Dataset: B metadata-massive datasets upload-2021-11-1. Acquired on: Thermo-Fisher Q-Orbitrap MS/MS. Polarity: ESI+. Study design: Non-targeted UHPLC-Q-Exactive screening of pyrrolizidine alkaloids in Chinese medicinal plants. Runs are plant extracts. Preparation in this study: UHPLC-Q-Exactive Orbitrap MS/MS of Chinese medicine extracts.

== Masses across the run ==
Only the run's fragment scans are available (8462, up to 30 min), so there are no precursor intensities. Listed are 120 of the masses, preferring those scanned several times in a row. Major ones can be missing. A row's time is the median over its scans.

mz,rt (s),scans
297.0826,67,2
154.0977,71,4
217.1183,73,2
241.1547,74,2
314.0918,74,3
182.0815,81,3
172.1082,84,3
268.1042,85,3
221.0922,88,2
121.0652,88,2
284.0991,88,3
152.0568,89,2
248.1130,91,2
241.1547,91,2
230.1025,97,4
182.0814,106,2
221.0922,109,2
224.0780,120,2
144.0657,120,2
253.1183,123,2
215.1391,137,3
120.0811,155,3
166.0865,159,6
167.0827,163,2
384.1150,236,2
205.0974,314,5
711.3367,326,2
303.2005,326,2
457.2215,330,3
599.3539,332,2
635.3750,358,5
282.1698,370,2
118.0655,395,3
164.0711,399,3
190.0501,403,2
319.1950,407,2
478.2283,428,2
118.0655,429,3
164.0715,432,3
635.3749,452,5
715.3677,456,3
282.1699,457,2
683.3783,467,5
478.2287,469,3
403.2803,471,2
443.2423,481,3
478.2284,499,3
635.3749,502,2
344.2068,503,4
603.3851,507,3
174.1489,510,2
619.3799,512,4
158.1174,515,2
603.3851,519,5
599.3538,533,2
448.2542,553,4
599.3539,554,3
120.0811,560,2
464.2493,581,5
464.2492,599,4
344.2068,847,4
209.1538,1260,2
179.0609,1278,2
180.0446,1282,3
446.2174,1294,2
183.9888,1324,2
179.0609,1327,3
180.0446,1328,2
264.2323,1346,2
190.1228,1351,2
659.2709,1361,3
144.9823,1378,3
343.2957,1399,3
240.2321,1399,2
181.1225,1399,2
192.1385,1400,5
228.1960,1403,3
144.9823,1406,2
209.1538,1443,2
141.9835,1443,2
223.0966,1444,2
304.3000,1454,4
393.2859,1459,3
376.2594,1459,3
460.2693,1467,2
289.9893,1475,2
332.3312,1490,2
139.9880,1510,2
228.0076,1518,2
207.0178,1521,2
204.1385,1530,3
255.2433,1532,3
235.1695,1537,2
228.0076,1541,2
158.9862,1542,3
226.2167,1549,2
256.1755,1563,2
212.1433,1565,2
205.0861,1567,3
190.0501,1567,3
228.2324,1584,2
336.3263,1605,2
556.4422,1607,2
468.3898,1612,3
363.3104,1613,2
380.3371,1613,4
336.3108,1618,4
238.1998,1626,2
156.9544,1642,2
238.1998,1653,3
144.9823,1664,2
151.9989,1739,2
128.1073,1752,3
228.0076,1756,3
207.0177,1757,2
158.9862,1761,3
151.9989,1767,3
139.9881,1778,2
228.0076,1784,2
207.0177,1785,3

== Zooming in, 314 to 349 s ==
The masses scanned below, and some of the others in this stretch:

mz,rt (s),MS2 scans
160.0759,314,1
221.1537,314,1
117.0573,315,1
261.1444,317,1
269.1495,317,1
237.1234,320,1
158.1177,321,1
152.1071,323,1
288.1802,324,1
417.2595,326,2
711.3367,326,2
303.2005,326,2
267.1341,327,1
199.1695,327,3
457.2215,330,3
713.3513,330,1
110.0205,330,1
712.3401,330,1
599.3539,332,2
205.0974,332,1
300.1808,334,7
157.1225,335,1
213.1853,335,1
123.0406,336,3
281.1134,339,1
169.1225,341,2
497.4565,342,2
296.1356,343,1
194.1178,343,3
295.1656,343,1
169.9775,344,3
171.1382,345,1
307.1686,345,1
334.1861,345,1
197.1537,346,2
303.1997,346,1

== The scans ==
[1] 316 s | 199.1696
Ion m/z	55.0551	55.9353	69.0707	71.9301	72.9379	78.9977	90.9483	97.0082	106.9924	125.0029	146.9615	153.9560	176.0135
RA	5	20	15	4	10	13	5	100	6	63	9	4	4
Ion formula probably C12H23O2+. Another ion of the same compound would help confirm this. Much of the strong signal is not assigned to this ion.

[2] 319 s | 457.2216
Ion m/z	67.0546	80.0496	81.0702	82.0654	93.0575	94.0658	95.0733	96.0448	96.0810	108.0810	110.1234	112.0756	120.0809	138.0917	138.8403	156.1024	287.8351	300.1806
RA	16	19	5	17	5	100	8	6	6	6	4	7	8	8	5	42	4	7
Fragments with one fitting formula: 156.1024 C8H14NO2+, 138.0917 C8H12NO+, 120.0809 C8H10N+, 112.0756 C6H10NO+, 108.0810 C7H10N+, 96.0810 C6H10N+, 96.0448 C5H6NO+, 94.0658 C6H8N+, 82.0654 C5H8N+, 80.0496 C5H6N+, 67.0546 C5H7+.

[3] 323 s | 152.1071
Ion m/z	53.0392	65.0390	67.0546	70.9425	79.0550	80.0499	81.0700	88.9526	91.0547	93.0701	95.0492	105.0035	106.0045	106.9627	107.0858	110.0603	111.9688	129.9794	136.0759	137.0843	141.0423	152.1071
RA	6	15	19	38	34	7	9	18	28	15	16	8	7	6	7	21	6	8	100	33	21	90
Ion formula C9H14NO+; adduct and structure open.
Peak assignments: m/z 152.1071 precursor; m/z 137.0843 C8H11NO+•; m/z 136.0759 C8H10NO+; m/z 110.0603 C6H8NO+; m/z 107.0858 C8H11+; m/z 95.0492 C6H7O+; m/z 93.0701 C7H9+; m/z 91.0547 C7H7+; m/z 81.0700 C6H9+; m/z 80.0499 C5H6N+; m/z 79.0550 C6H7+; m/z 67.0546 C5H7+; m/z 65.0390 C5H5+; m/z 53.0392 C4H5+

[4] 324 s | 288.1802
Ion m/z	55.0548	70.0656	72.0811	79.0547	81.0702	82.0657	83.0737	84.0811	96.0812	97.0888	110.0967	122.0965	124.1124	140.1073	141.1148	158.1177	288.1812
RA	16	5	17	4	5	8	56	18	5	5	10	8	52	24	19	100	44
[M+H]+, C14H25NO5, C(C)C(C)(O)C(O)C(=O)OCC1CC[N+]2([O-])CCCC12, (4-oxido-2,3,5,6,7,8-hexahydro-1H-pyrrolizin-4-ium-1-yl)methyl 2,3-dihydroxy-3-methylpentanoate [level 2].
Peak assignments: m/z 288.1812 precursor; m/z 158.1177 C8H16NO2+ (piece *OCC1CC[N+]2([O-])CCCC12); m/z 140.1073 C8H14NO+ (piece *CC1CC[N+]2([O-])CCCC12); m/z 124.1124 C8H14N+; m/z 122.0965 C8H12N+; m/z 110.0967 C7H12N+; m/z 96.0812 C6H10N+; m/z 84.0811 C5H10N+; m/z 82.0657 C5H8N+; m/z 70.0656 C4H8N+ pyrrolinium (proline/pyrrolidine immonium); m/z 55.0548 C4H7+

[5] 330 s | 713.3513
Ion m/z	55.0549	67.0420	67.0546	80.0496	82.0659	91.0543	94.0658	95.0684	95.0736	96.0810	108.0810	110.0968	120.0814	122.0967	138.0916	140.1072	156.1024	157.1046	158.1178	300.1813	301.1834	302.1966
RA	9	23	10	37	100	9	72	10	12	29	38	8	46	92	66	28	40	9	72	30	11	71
Fragments with one fitting formula: 158.1178 C8H16NO2+, 156.1024 C8H14NO2+, 140.1072 C8H14NO+, 138.0916 C8H12NO+, 122.0967 C8H12N+, 120.0814 C8H10N+, 110.0968 C7H12N+, 108.0810 C7H10N+, 96.0810 C6H10N+, 94.0658 C6H8N+, 91.0543 C7H7+, 80.0496 C5H6N+, 67.0546 C5H7+, 55.0549 C4H7+.

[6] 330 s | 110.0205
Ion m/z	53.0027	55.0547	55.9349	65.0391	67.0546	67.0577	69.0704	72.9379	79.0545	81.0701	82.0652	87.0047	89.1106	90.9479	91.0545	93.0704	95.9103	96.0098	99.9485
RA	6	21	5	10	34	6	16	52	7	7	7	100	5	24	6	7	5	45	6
Fragments with one fitting formula: 65.0391 C5H5+.

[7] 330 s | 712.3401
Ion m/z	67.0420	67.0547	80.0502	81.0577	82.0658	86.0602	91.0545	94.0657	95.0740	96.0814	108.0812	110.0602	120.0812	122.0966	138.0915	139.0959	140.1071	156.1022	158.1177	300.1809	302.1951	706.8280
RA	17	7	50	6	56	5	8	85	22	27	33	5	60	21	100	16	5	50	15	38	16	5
Fragments with one fitting formula: 158.1177 C8H16NO2+, 156.1022 C8H14NO2+, 140.1071 C8H14NO+, 138.0915 C8H12NO+, 122.0966 C8H12N+, 120.0812 C8H10N+, 110.0602 C6H8NO+, 108.0812 C7H10N+, 96.0814 C6H10N+, 94.0657 C6H8N+, 91.0545 C7H7+, 82.0658 C5H8N+, 67.0547 C5H7+.

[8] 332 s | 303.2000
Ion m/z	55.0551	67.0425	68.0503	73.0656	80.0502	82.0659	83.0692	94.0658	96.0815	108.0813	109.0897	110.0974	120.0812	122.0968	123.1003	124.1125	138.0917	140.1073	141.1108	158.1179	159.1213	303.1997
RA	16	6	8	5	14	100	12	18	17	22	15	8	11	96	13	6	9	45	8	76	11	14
Fragments with one fitting formula: 96.0815 C6H10N+, 94.0658 C6H8N+.

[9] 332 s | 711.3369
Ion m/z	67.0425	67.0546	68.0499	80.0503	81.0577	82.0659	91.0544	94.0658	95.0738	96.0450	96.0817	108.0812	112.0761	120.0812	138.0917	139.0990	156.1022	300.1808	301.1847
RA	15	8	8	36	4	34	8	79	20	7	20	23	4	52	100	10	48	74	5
Fragments with one fitting formula: 156.1022 C8H14NO2+, 138.0917 C8H12NO+, 120.0812 C8H10N+, 108.0812 C7H10N+, 96.0450 C5H6NO+, 94.0658 C6H8N+, 91.0544 C7H7+, 68.0499 C4H6N+, 67.0546 C5H7+.

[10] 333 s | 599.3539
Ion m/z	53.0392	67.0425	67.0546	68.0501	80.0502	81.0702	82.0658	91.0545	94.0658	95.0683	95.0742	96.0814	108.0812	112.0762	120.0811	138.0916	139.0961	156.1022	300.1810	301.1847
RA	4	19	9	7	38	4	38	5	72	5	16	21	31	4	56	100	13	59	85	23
[2M+H]+ of C15H25NO5; a weak lead is Rinderine, CC(C)C(O)(C(=O)OCC1=CCN2CCC(O)C12)C(C)O or something close to it. Another ion of the same compound would help confirm this.
Peak assignments: m/z 300.1810 C15H26NO5+; m/z 156.1022 C8H14NO2+; m/z 138.0916 C8H12NO+; m/z 120.0811 C8H10N+; m/z 112.0762 C6H10NO+; m/z 108.0812 C7H10N+; m/z 96.0814 C6H10N+; m/z 94.0658 C6H8N+; m/z 91.0545 C7H7+; m/z 82.0658 C5H8N+; m/z 81.0702 C6H9+; m/z 80.0502 C5H6N+; m/z 68.0501 C4H6N+; m/z 67.0546 C5H7+; m/z 53.0392 C4H5+

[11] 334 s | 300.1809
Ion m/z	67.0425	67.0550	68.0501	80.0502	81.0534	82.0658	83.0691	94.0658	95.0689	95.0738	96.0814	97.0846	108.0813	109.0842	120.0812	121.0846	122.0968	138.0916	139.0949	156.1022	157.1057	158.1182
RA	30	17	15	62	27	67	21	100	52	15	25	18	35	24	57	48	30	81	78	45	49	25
Ion formula C15H26NO5+; adduct and structure open.
Peak assignments: m/z 158.1182 C8H16NO2+; m/z 156.1022 C8H14NO2+; m/z 138.0916 C8H12NO+; m/z 122.0968 C8H12N+; m/z 120.0812 C8H10N+; m/z 108.0813 C7H10N+; m/z 96.0814 C6H10N+; m/z 94.0658 C6H8N+; m/z 82.0658 C5H8N+; m/z 80.0502 C5H6N+; m/z 68.0501 C4H6N+; m/z 67.0550 C5H7+

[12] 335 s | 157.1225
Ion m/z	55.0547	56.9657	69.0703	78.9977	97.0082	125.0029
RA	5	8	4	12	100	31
Ion formula probably C9H17O2+. Much of the strong signal is not assigned to this ion.

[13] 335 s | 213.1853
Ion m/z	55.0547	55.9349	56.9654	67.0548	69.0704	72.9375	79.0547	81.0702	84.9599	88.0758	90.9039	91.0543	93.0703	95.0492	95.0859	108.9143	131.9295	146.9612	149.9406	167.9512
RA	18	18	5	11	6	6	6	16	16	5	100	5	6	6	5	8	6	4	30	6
Ion C13H25O2+, likely [M+H]+ of C13H24O2; structure open. Much of the strong signal is not assigned to this ion.

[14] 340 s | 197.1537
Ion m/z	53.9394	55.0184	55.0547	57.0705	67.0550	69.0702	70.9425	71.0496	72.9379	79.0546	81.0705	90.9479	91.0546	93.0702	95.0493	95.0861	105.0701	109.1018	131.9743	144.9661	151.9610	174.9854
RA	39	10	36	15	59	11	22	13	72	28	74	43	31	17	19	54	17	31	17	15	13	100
Ion formula C12H21O2+; adduct and structure open.
Peak assignments: m/z 109.1018 C8H13+; m/z 105.0701 C8H9+; m/z 95.0861 C7H11+; m/z 95.0493 C6H7O+; m/z 93.0702 C7H9+; m/z 91.0546 C7H7+; m/z 81.0705 C6H9+; m/z 79.0546 C6H7+; m/z 71.0496 C4H7O+; m/z 69.0702 C5H9+; m/z 67.0550 C5H7+; m/z 57.0705 C4H9+; m/z 55.0547 C4H7+; m/z 55.0184 C3H3O+

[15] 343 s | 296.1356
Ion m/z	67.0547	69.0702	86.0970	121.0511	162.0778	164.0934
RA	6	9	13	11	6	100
Formula C12H17N5O4, ion [M+H]+. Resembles N6,N6-Dimethyladenosine (CN(C)c1ncnc2c1ncn2C1OC(CO)C(O)C1O) but not peak for peak; possibly an isomer.
Peak assignments: m/z 164.0934 C7H10N5+; m/z 162.0778 C7H8N5+; m/z 121.0511 C5H5N4+

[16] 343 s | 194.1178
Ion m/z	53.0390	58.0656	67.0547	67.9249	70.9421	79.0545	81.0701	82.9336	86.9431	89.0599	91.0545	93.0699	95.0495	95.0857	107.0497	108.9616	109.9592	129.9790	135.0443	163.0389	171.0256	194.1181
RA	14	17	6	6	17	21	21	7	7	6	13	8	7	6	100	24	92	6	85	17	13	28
Ion C11H16NO2+, likely [M+H]+ of C11H15NO2; structure open.
Peak assignments: m/z 194.1181 precursor; m/z 135.0443 C8H7O2+; m/z 107.0497 C7H7O+; m/z 95.0857 C7H11+; m/z 95.0495 C6H7O+; m/z 93.0699 C7H9+; m/z 91.0545 C7H7+; m/z 81.0701 C6H9+; m/z 79.0545 C6H7+; m/z 67.0547 C5H7+; m/z 58.0656 C3H8N+; m/z 53.0390 C4H5+

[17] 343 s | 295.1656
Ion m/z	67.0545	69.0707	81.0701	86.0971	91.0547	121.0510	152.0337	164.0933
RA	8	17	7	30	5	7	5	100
Fragments with one fitting formula: 164.0933 C7H10N5+, 121.0510 C5H5N4+, 91.0547 C7H7+, 86.0971 C5H12N+, 81.0701 C6H9+, 67.0545 C5H7+.

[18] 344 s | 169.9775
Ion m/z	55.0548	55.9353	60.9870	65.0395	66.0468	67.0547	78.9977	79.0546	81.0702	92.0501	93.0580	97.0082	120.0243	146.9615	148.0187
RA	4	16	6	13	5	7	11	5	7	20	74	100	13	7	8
Unassigned.

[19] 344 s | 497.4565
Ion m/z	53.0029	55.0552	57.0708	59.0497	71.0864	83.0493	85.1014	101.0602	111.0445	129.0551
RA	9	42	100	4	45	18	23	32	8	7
Ion formula probably C31H61O4+.
Peak assignments: m/z 129.0551 C6H9O3+; m/z 111.0445 C6H7O2+; m/z 101.0602 C5H9O2+; m/z 85.1014 C6H13+; m/z 83.0493 C5H7O+; m/z 71.0864 C5H11+; m/z 59.0497 C3H7O+; m/z 57.0708 C4H9+; m/z 55.0552 C4H7+; m/z 53.0029 C3HO+

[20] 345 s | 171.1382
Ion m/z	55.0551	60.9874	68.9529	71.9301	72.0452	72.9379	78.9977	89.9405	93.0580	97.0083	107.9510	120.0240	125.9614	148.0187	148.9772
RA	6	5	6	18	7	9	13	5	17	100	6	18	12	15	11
Ion C10H19O2+, likely [M+H]+ of C10H18O2; structure open. Much of the strong signal is not assigned to this ion.

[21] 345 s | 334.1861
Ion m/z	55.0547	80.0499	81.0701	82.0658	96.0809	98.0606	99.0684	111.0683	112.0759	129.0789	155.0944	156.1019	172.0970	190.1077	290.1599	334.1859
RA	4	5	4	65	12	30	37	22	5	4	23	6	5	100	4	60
Ranked ion formulas (unconfirmed): C15H28NO7+ 0.85. Under C15H28NO7+: peaks explained: 290.1599 C13H24NO6+, 190.1077 C8H16NO4+, 172.0970 C8H14NO3+, 156.1019 C8H14NO2+, 81.0701 C6H9+, 55.0547 C4H7+.

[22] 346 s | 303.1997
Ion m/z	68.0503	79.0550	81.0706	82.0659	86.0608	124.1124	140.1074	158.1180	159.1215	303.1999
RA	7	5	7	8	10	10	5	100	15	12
Ion C15H28NO5+, likely [M+H]+ of C15H27NO5; structure open. What was isolated is the M+1 isotope of that ion.

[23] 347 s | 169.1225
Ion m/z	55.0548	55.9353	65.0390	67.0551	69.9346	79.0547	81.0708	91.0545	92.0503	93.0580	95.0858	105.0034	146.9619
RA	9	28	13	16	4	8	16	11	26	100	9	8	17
Ion C10H17O2+, likely [M+H]+ of C10H16O2; structure open. Much of the strong signal is not assigned to this ion.

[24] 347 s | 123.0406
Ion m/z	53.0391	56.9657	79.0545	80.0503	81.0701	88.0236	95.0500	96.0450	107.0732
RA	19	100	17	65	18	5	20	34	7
Fragments with one fitting formula: 53.0391 C4H5+.

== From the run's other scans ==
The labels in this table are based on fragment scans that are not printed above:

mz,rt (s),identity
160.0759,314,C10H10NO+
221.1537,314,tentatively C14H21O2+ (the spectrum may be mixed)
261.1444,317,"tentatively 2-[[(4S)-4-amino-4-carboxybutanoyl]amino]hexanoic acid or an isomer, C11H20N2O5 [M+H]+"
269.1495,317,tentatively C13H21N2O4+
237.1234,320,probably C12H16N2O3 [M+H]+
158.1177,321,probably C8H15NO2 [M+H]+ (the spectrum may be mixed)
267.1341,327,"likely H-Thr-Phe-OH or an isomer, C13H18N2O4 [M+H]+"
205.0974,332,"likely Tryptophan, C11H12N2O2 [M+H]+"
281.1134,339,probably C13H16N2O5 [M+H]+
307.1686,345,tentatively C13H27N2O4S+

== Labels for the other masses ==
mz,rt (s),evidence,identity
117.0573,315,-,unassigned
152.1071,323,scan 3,C9H14NO+
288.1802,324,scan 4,"putatively (4-oxido-2,3,5,6,7,8-hexahydro-1H-pyrrolizin-4-ium-1-yl)methyl 2,3-dihydroxy-3-methylpentanoate, C14H25NO5 [M+H]+"
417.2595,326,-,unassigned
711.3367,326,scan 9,unassigned
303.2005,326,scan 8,unassigned
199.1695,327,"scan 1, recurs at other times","tentatively C12H23O2+ (the spectrum may be mixed) (perhaps background, or a peak's tail)"
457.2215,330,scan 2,unassigned
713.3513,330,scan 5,unassigned
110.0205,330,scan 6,unassigned
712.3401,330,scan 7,unassigned
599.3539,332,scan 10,"tentatively Rinderine or an isomer, C15H25NO5 [2M+H]+"
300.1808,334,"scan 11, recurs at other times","C15H26NO5+ (perhaps background, or a peak's tail)"
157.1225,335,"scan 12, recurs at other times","tentatively C9H17O2+ (the spectrum may be mixed) (perhaps background, or a peak's tail)"
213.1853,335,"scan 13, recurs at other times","probably C13H24O2 [M+H]+ (the spectrum may be mixed) (perhaps background, or a peak's tail)"
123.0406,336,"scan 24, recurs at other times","unassigned (perhaps background, or a peak's tail)"
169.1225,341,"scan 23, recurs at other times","probably C10H16O2 [M+H]+ (the spectrum may be mixed) (perhaps background, or a peak's tail)"
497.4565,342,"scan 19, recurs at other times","tentatively C31H61O4+ (perhaps background, or a peak's tail)"
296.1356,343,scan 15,"tentatively N6,N6-Dimethyladenosine or an isomer, C12H17N5O4 [M+H]+"
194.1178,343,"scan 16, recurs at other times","probably C11H15NO2 [M+H]+ (perhaps background, or a peak's tail)"
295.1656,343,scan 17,unassigned
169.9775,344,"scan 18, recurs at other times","unassigned (perhaps background, or a peak's tail)"
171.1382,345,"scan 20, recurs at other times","probably C10H18O2 [M+H]+ (the spectrum may be mixed) (perhaps background, or a peak's tail)"
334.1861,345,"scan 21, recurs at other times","unassigned (perhaps background, or a peak's tail)"
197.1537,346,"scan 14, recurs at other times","C12H21O2+ (perhaps background, or a peak's tail)"
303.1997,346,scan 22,perhaps an isotope peak of C15H28NO5+